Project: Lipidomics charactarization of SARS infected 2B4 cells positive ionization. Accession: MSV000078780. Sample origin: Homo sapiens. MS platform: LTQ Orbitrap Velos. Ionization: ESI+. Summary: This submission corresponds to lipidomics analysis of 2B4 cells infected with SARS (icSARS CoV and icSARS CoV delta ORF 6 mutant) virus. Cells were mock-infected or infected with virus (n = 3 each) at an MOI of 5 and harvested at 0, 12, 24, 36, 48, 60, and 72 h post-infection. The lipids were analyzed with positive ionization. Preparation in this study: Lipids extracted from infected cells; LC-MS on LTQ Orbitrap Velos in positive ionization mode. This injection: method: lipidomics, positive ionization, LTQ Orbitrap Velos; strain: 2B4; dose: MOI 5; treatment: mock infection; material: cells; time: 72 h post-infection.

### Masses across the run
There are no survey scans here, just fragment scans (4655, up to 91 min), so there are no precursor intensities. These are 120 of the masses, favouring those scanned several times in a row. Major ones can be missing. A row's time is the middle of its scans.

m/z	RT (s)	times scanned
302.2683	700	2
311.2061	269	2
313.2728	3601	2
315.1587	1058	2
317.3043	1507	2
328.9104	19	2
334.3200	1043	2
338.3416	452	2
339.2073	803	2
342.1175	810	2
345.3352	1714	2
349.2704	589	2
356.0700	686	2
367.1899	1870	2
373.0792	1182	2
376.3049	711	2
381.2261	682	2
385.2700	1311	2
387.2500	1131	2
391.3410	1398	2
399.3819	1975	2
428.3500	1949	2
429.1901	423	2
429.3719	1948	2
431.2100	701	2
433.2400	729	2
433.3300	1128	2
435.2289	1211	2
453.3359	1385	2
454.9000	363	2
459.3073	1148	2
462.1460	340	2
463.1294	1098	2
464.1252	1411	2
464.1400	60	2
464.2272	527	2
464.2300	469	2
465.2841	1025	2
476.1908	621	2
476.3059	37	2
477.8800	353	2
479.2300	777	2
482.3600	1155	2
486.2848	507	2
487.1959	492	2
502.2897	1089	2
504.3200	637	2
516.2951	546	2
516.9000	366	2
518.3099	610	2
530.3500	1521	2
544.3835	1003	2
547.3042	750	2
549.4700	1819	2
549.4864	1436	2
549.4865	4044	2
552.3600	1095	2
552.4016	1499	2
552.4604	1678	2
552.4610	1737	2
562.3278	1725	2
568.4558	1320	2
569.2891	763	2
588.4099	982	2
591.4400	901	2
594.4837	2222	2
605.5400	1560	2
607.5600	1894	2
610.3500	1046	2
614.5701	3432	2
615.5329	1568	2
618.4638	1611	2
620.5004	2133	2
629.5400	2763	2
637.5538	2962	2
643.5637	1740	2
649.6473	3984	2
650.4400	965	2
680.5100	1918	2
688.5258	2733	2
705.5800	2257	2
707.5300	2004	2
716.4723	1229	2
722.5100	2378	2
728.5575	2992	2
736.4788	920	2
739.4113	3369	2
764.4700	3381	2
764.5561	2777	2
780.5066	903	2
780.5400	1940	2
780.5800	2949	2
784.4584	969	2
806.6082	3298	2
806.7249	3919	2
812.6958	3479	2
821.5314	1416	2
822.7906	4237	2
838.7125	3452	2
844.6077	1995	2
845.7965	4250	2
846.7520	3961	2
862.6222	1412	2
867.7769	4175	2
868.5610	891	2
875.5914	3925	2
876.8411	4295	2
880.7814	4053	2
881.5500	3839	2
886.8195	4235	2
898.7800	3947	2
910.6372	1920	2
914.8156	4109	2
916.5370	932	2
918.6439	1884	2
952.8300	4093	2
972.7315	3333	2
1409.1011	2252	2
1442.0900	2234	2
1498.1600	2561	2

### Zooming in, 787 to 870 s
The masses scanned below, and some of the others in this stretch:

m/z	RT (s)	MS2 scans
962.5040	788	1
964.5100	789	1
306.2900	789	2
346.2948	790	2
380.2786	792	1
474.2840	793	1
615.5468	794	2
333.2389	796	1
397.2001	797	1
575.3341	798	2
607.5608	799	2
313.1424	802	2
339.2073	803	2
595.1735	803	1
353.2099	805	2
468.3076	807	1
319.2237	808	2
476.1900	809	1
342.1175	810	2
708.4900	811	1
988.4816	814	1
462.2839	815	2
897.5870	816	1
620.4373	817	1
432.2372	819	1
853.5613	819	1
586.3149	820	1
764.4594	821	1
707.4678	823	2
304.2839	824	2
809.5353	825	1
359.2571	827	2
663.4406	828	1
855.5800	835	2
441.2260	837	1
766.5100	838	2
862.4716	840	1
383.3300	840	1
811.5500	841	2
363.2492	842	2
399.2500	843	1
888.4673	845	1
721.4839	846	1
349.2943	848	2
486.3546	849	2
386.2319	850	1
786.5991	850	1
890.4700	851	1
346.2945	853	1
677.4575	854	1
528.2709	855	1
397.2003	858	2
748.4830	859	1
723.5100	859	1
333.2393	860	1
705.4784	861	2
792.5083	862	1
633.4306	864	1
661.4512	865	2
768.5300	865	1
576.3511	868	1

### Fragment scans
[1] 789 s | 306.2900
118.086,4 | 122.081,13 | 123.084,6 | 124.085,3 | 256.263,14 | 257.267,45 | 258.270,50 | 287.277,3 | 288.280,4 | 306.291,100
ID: Not annotated.

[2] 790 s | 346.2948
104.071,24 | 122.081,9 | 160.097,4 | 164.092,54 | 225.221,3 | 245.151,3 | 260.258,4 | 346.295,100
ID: C19H40NO4+; most likely C19H39NO4 as [M+H]+. No structure assigned. Estimated probability 0.73.
Fragment ions: 346.295 = precursor | 260.258 = C15H34NO2+ loss of C4H6O2 | 225.221 = C15H29O+ | 164.092 = C6H14NO4+ | 160.097 = C7H14NO3+ | 122.081 = C4H12NO3+ | 104.071 = C4H10NO2+
Chance of each structure for C19H39NO4 [M+H]+: CCCCCCCCCCCCC[N+](CCO)(CCO)CC(=O)[O-] (in silico), p=0.15 | other, p=0.85

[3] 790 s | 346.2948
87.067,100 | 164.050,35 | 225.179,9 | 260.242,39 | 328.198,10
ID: The ion is C19H40NO4+. A better scan would help confirm this.

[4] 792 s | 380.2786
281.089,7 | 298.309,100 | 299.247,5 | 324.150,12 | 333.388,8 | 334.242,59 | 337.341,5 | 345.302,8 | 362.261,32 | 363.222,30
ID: Tentative composition C22H38NO4+. Some main peaks are unassigned, so the spectrum may be mixed.

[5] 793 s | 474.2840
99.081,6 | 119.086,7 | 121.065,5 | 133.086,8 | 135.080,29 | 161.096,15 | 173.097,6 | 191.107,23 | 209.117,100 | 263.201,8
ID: C27H40NO6+; most likely C27H36O6 as [M+NH4]+. No structure assigned. Estimated probability 0.85. Likely class: Benzene and substituted derivatives.
Fragment ions: 263.201 = C17H27O2+ | 209.117 = C12H17O3+ | 191.107 = C12H15O2+ | 173.097 = C12H13O+ | 161.096 = C11H13O+ | 135.080 = C9H11O+ | 121.065 = C8H9O+ | 119.086 = C9H11+ | 99.081 = C6H11O+

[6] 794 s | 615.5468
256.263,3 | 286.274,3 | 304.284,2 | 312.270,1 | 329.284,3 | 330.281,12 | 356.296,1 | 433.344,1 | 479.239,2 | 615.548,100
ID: Tentative formulas, best first: C39H71N2O3+ 0.18.

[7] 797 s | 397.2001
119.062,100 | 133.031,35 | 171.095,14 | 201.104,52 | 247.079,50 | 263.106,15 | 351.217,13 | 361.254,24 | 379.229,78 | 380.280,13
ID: Tentative composition C24H29O5+. A better scan would help confirm this. Some main peaks are unassigned, so the spectrum may be mixed.

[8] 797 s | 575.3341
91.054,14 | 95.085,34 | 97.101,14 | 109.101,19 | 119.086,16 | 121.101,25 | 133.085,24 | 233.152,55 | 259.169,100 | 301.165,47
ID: By mass alone: 121.101 C9H13+, 119.086 C9H11+, 109.101 C8H13+, 97.101 C7H13+, 95.085 C7H11+, 91.054 C7H7+.

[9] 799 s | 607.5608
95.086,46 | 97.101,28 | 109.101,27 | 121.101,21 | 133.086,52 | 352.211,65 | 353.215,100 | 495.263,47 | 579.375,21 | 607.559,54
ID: By mass alone: 121.101 C9H13+, 109.101 C8H13+, 97.101 C7H13+, 95.086 C7H11+.

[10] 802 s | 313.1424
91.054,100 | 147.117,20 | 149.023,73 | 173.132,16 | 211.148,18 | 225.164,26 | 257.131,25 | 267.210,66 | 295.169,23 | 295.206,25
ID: [M+H]+ of C19H20O4; probably Benzyl butyl phthalate, CCCCOC(=O)c1ccccc1C(=O)OCc1ccccc1 or a near isomer. Estimated probability 0.71. Likely class: Benzene and substituted derivatives.
Fragment ions: 225.164 = C17H21+ loss of C2O4 | 211.148 = C16H19+ | 173.132 = C13H17+ | 149.023 = C8H5O3+ | 147.117 = C11H15+ | 91.054 = C7H7+

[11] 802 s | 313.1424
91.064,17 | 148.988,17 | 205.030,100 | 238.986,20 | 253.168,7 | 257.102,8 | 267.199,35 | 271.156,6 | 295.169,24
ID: The ion is C19H21O4+. A better scan would help confirm this. Some main peaks are unassigned, so the spectrum may be mixed.

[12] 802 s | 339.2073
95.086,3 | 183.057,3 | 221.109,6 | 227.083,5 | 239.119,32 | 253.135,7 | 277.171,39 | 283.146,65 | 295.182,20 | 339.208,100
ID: Neutral losses: C4H8 to 283.146. Tentative formulas, best first: C20H32ClO2+ 0.10.

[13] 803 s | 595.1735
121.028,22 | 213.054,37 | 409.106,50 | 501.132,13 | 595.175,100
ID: Tentative composition C38H27O7+. Estimated probability 0.58.
Fragment ions: 595.175 = precursor | 501.132 = C32H21O6+ loss of C6H6O | 409.106 = C26H17O5+ | 213.054 = C13H9O3+ | 121.028 = C7H5O2+

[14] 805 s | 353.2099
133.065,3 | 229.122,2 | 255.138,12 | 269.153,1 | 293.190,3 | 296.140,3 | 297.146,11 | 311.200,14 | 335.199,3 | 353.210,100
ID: The ion is C23H29O3+. Estimated probability 0.97.
Fragment ions: 353.210 = precursor | 335.199 = C23H27O2+ loss of H2O | 311.200 = C21H27O2+ loss of C2H2O | 296.140 = C19H20O3+• | 293.190 = C21H25O+ loss of C2H4O2 | 269.153 = C18H21O2+ loss of C5H8O | 255.138 = C17H19O2+ loss of C6H10O | 229.122 = C15H17O2+ | 133.065 = C9H9O+

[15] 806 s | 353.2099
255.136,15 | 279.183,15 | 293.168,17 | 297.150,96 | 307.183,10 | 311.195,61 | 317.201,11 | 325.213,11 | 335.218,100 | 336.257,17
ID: The ion is C23H29O3+. A better scan would help confirm this. Some main peaks are unassigned, so the spectrum may be mixed.

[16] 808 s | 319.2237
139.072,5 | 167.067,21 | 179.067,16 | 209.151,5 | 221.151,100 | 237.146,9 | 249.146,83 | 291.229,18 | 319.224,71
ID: Neutral losses: CO to 291.229. Tentative formulas, best first: C18H32NaO3+ 0.18; C15H31N2O5+ 0.13.

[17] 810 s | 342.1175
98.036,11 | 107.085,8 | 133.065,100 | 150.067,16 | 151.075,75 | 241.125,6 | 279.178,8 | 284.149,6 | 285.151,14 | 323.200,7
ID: By mass alone: 107.085 C8H11+. Tentative formulas, best first: C15H20NO8+ 0.48.

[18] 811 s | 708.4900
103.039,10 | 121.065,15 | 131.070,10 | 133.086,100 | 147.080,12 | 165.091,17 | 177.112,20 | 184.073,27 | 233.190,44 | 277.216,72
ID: C36H70NO12+; most likely C36H66O12 as [M+NH4]+. No structure assigned. Estimated probability 0.89.
Fragment ions: 277.216 = C18H29O2+ | 233.190 = C16H25O+ | 177.112 = C8H17O4+ | 165.091 = C10H13O2+ | 147.080 = C10H11O+ | 133.086 = C6H13O3+ | 131.070 = C6H11O3+ | 121.065 = C8H9O+ | 103.039 = C4H7O3+
Chance of each structure for C36H66O12 [M+NH4]+: Octoxynol-11, CC(C)(C)CC(C)(C)c1ccc(OCCOCCOCCOCCOCCOCCOCCOCCOCCOCCOCCO)cc1, p=0.44 | CCCCCCCCc1ccc(OCCOCCOCCOCCOCCOCCOCCOCCOCCOCCOCCO)cc1, p=0.20 | other, p=0.36

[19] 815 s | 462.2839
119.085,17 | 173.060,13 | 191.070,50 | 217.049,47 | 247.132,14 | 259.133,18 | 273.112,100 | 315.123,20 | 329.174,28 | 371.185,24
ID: Tentative composition C26H40NO6+. Estimated probability 0.70.
Fragment ions: 329.174 = C20H25O4+ | 273.112 = C16H17O4+ | 259.133 = C16H19O3+ | 247.132 = C15H19O3+ | 217.049 = C12H9O4+ | 191.070 = C11H11O3+ | 173.060 = C11H9O2+ | 119.085 = C9H11+

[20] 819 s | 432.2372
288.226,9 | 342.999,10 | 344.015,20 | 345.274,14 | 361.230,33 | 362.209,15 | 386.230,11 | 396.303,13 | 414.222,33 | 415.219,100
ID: Tentative composition C24H34NO6+. A better scan would help confirm this. Some main peaks are unassigned, so the spectrum may be mixed.

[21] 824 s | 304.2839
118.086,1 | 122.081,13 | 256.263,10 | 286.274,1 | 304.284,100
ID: Tentatively N,N-bis(2-hydroxyethyl)tridecan-1-amine oxide, CCCCCCCCCCCCC[N+]([O-])(CCO)CCO or a related isomer (C17H37NO3, [M+H]+). Estimated probability 0.52. Likely class: Organonitrogen compounds.
Fragment ions: 304.284 = precursor | 286.274 = C17H36NO2+ loss of H2O | 256.263 = C16H34NO+ loss of CH4O2 | 122.081 = C4H12NO3+ | 118.086 = C5H12NO2+
Chance of each structure for C17H37NO3 [M+H]+: N,N-bis(2-hydroxyethyl)tridecan-1-amine oxide, CCCCCCCCCCCCC[N+]([O-])(CCO)CCO, p=0.39 | other, p=0.61

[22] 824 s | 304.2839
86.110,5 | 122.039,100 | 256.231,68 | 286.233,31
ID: Tentative composition C17H38NO3+. A better scan would help confirm this. Some main peaks are unassigned, so the spectrum may be mixed.

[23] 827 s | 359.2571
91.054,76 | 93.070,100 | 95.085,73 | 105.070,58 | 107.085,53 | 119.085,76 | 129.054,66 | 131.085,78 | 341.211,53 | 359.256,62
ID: The ion is C23H35O3+. Estimated probability 1.00.
Fragment ions: 359.256 = precursor | 131.085 = C10H11+ | 129.054 = C6H9O3+ | 119.085 = C9H11+ | 107.085 = C8H11+ | 105.070 = C8H9+ | 95.085 = C7H11+ | 93.070 = C7H9+ | 91.054 = C7H7+

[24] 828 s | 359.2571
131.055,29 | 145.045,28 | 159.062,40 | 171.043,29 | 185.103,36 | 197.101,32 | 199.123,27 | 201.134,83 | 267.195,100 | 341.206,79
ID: Tentative composition C23H35O3+. Some main peaks are unassigned, so the spectrum may be mixed.

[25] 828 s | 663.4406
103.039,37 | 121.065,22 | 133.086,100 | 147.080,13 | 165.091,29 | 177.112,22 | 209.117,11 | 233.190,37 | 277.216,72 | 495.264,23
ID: By mass alone: 121.065 C8H9O+, 103.039 C4H7O3+.

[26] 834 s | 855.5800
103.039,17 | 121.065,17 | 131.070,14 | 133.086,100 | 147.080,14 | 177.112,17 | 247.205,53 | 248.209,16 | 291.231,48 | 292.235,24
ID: By mass alone: 121.065 C8H9O+, 103.039 C4H7O3+.

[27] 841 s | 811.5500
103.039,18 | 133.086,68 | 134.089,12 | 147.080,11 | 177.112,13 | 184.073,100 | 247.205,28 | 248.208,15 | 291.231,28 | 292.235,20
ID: By mass alone: 103.039 C4H7O3+.

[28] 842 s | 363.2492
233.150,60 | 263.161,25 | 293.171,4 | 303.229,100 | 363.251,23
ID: Neutral losses: C2H4O2 to 303.229. Tentative formulas, best first: C17H35N2O6+ 0.40; C20H36NaO4+ 0.15.

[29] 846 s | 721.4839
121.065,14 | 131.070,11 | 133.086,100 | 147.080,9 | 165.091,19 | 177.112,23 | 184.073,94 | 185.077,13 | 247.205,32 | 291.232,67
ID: By mass alone: 131.070 C6H11O3+, 121.065 C8H9O+.

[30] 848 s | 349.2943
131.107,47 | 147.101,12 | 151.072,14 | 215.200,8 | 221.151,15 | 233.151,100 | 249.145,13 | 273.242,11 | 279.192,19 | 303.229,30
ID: By mass alone: 131.107 C7H15O2+.

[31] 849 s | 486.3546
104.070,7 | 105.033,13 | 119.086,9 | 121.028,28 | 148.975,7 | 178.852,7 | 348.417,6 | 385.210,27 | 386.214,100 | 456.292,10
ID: By mass alone: 119.086 C9H11+, 104.070 C4H10NO2+.

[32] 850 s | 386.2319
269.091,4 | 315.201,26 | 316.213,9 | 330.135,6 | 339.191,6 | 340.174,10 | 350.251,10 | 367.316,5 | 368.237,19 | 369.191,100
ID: Tentative composition C23H32NO4+. A better scan would help confirm this.

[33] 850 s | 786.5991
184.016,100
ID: Tentative composition C44H85NO8P+. Estimated probability 0.71. Likely class: Glycerophospholipids.
Fragment ions: 184.016 = C7H7NO3P+

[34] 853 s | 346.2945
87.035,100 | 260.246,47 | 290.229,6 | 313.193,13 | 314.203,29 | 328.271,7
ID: Tentative composition C19H40NO4+. A better scan would help confirm this. Some main peaks are unassigned, so the spectrum may be mixed.

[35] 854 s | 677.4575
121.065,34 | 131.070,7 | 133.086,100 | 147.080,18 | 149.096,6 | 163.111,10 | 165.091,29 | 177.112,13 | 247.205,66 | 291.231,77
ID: Tentative formulas, best first: C34H65N2O11+ 0.17; C46H61O4+ 0.08; C39H65O9+ 0.08.

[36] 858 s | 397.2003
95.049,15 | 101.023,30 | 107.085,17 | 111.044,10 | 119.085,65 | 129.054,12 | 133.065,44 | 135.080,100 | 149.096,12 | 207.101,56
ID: Tentative composition C24H29O5+. Estimated probability 0.58.
Fragment ions: 207.101 = C12H15O3+ | 149.096 = C10H13O+ | 135.080 = C9H11O+ | 133.065 = C9H9O+ | 129.054 = C6H9O3+ | 119.085 = C9H11+ | 111.044 = C6H7O2+ | 107.085 = C8H11+ | 101.023 = C4H5O3+ | 95.049 = C6H7O+
Chance of each structure for C24H30O6 [M+H-H2O]+: Dimethyldibenzylidene sorbitol, Cc1ccc(C2OC3COC(c4ccc(C)c(C)c4)OC3C(C(O)CO)O2)cc1C, p=0.10 | Cc1cc(C)cc(C2OC3COC(c4cc(C)cc(C)c4)OC3C(C(O)CO)O2)c1, p=0.03 | other, p=0.87

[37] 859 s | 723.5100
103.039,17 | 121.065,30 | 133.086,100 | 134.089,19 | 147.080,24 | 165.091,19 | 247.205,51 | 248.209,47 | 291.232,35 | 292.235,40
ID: By mass alone: 121.065 C8H9O+, 103.039 C4H7O3+.

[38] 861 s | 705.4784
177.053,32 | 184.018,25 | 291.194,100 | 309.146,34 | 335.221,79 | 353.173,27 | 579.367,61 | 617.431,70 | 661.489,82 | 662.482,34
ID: Tentative composition C37H69O12+. A better scan would help confirm this.

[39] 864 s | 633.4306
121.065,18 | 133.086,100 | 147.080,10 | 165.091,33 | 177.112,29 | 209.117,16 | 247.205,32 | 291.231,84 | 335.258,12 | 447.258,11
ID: Tentative composition C32H61N2O10+. Estimated probability 0.57.
Fragment ions: 447.258 = C22H39O9+ | 335.258 = C21H35O3+ | 291.231 = C19H31O2+ | 247.205 = C17H27O+ | 209.117 = C12H17O3+ | 177.112 = C8H17O4+ | 165.091 = C10H13O2+ | 147.080 = C10H11O+ | 133.086 = C6H13O3+ | 121.065 = C8H9O+
Chance of each structure for C32H57NO10 [M+NH4]+: CCCCCCCCCc1ccc(OCCOCCOCCOCCOCCOCCOCCOCCOC(N)=O)cc1 (in silico), p=0.18 | other, p=0.82

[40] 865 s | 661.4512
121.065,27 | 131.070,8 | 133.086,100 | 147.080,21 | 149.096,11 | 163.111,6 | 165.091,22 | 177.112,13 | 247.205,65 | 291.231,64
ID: Tentatively CCCCCCCCCc1ccc(OCCOCCOCCOCCOCCOCCOCCOCCOCCOCCO)cc1 or a related isomer (C35H64O11, [M+H]+). Estimated probability 0.52.
Fragment ions: 291.231 = C19H31O2+ | 247.205 = C17H27O+ | 177.112 = C8H17O4+ | 165.091 = C10H13O2+ | 163.111 = C11H15O+ | 149.096 = C10H13O+ | 147.080 = C10H11O+ | 133.086 = C6H13O3+ | 131.070 = C6H11O3+ | 121.065 = C8H9O+
Chance of each structure for C35H64O11 [M+H]+: CCCCCCCCCc1ccc(OCCOCCOCCOCCOCCOCCOCCOCCOCCOCCO)cc1, p=0.41 | CCCCCCCCCc1ccccc1OCCOCCOCCOCCOCCOCCOCCOCCOCCOCCO, p=0.04 | other, p=0.55

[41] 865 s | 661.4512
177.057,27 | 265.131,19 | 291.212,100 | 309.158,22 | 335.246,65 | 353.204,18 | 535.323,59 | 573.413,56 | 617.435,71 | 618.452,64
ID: Tentative composition C35H65O11+. A better scan would help confirm this. Some main peaks are unassigned, so the spectrum may be mixed.

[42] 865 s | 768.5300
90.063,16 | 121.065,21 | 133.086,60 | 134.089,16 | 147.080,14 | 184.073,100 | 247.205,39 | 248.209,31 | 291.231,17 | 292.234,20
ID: No confident match or formula.

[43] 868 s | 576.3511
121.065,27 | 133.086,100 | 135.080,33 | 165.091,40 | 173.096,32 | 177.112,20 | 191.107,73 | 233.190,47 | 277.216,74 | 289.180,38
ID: Tentative formulas, best first: C32H50NO8+ 0.71. Top candidate: [M+NH4]+ of C32H46O8. If C32H50NO8+: peaks explained: 289.180 C18H25O3+, 277.216 C18H29O2+, 233.190 C16H25O+, 191.107 C12H15O2+, 173.096 C12H13O+, 165.091 C10H13O2+, 135.080 C9H11O+, 121.065 C8H9O+.

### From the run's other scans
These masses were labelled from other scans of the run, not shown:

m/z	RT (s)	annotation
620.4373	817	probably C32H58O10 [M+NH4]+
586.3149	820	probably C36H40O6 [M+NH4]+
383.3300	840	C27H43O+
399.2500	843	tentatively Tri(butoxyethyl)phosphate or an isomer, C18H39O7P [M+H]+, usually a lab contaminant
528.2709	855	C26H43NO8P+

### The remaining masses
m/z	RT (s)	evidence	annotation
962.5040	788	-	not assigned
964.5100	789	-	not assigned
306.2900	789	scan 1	not assigned
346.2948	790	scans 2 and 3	probably C19H39NO4 [M+H]+
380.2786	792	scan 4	tentatively C22H38NO4+ (the spectrum may be mixed)
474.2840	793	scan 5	probably C27H36O6 [M+NH4]+
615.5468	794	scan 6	not assigned
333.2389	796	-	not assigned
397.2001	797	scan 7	tentatively C24H29O5+ (the spectrum may be mixed)
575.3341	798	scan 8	not assigned
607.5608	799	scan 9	not assigned
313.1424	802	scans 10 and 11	likely Benzyl butyl phthalate or an isomer, C19H20O4 [M+H]+, usually a lab contaminant
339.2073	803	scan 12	not assigned
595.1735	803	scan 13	tentatively C38H27O7+
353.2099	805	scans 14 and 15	C23H29O3+
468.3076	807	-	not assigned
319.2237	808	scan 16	not assigned
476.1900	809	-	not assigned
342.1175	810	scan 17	not assigned
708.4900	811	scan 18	probably C36H66O12 [M+NH4]+
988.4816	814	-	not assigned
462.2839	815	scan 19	tentatively C26H40NO6+
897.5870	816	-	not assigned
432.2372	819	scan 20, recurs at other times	tentatively C24H34NO6+ (the spectrum may be mixed) (perhaps background, or a peak's tail)
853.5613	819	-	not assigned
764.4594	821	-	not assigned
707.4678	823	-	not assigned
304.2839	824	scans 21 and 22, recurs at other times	tentatively N,N-bis(2-hydroxyethyl)tridecan-1-amine oxide or an isomer, C17H37NO3 [M+H]+, usually a lab contaminant (perhaps background, or a peak's tail)
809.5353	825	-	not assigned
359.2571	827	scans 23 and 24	C23H35O3+
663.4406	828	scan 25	not assigned
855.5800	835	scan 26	not assigned
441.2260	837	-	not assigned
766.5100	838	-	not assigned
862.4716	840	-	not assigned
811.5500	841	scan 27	not assigned
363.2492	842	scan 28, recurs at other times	not assigned (perhaps background, or a peak's tail)
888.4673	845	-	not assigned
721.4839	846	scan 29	not assigned
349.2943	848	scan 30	not assigned
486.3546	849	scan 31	not assigned
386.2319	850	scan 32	tentatively C23H32NO4+
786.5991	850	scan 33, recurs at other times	tentatively C44H85NO8P+ (perhaps background, or a peak's tail)
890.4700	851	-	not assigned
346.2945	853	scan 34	tentatively C19H40NO4+ (the spectrum may be mixed)
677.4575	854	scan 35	not assigned
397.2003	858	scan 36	tentatively C24H29O5+
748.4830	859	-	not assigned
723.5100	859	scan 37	not assigned
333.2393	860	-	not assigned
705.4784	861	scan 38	tentatively C37H69O12+
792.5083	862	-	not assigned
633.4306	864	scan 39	tentatively C32H61N2O10+
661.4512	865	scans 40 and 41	tentatively CCCCCCCCCc1ccc(OCCOCCOCCOCCOCCOCCOCCOCCOCCOCCO)cc1 or an isomer, C35H64O11 [M+H]+, usually a lab contaminant
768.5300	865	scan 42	not assigned
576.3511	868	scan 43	not assigned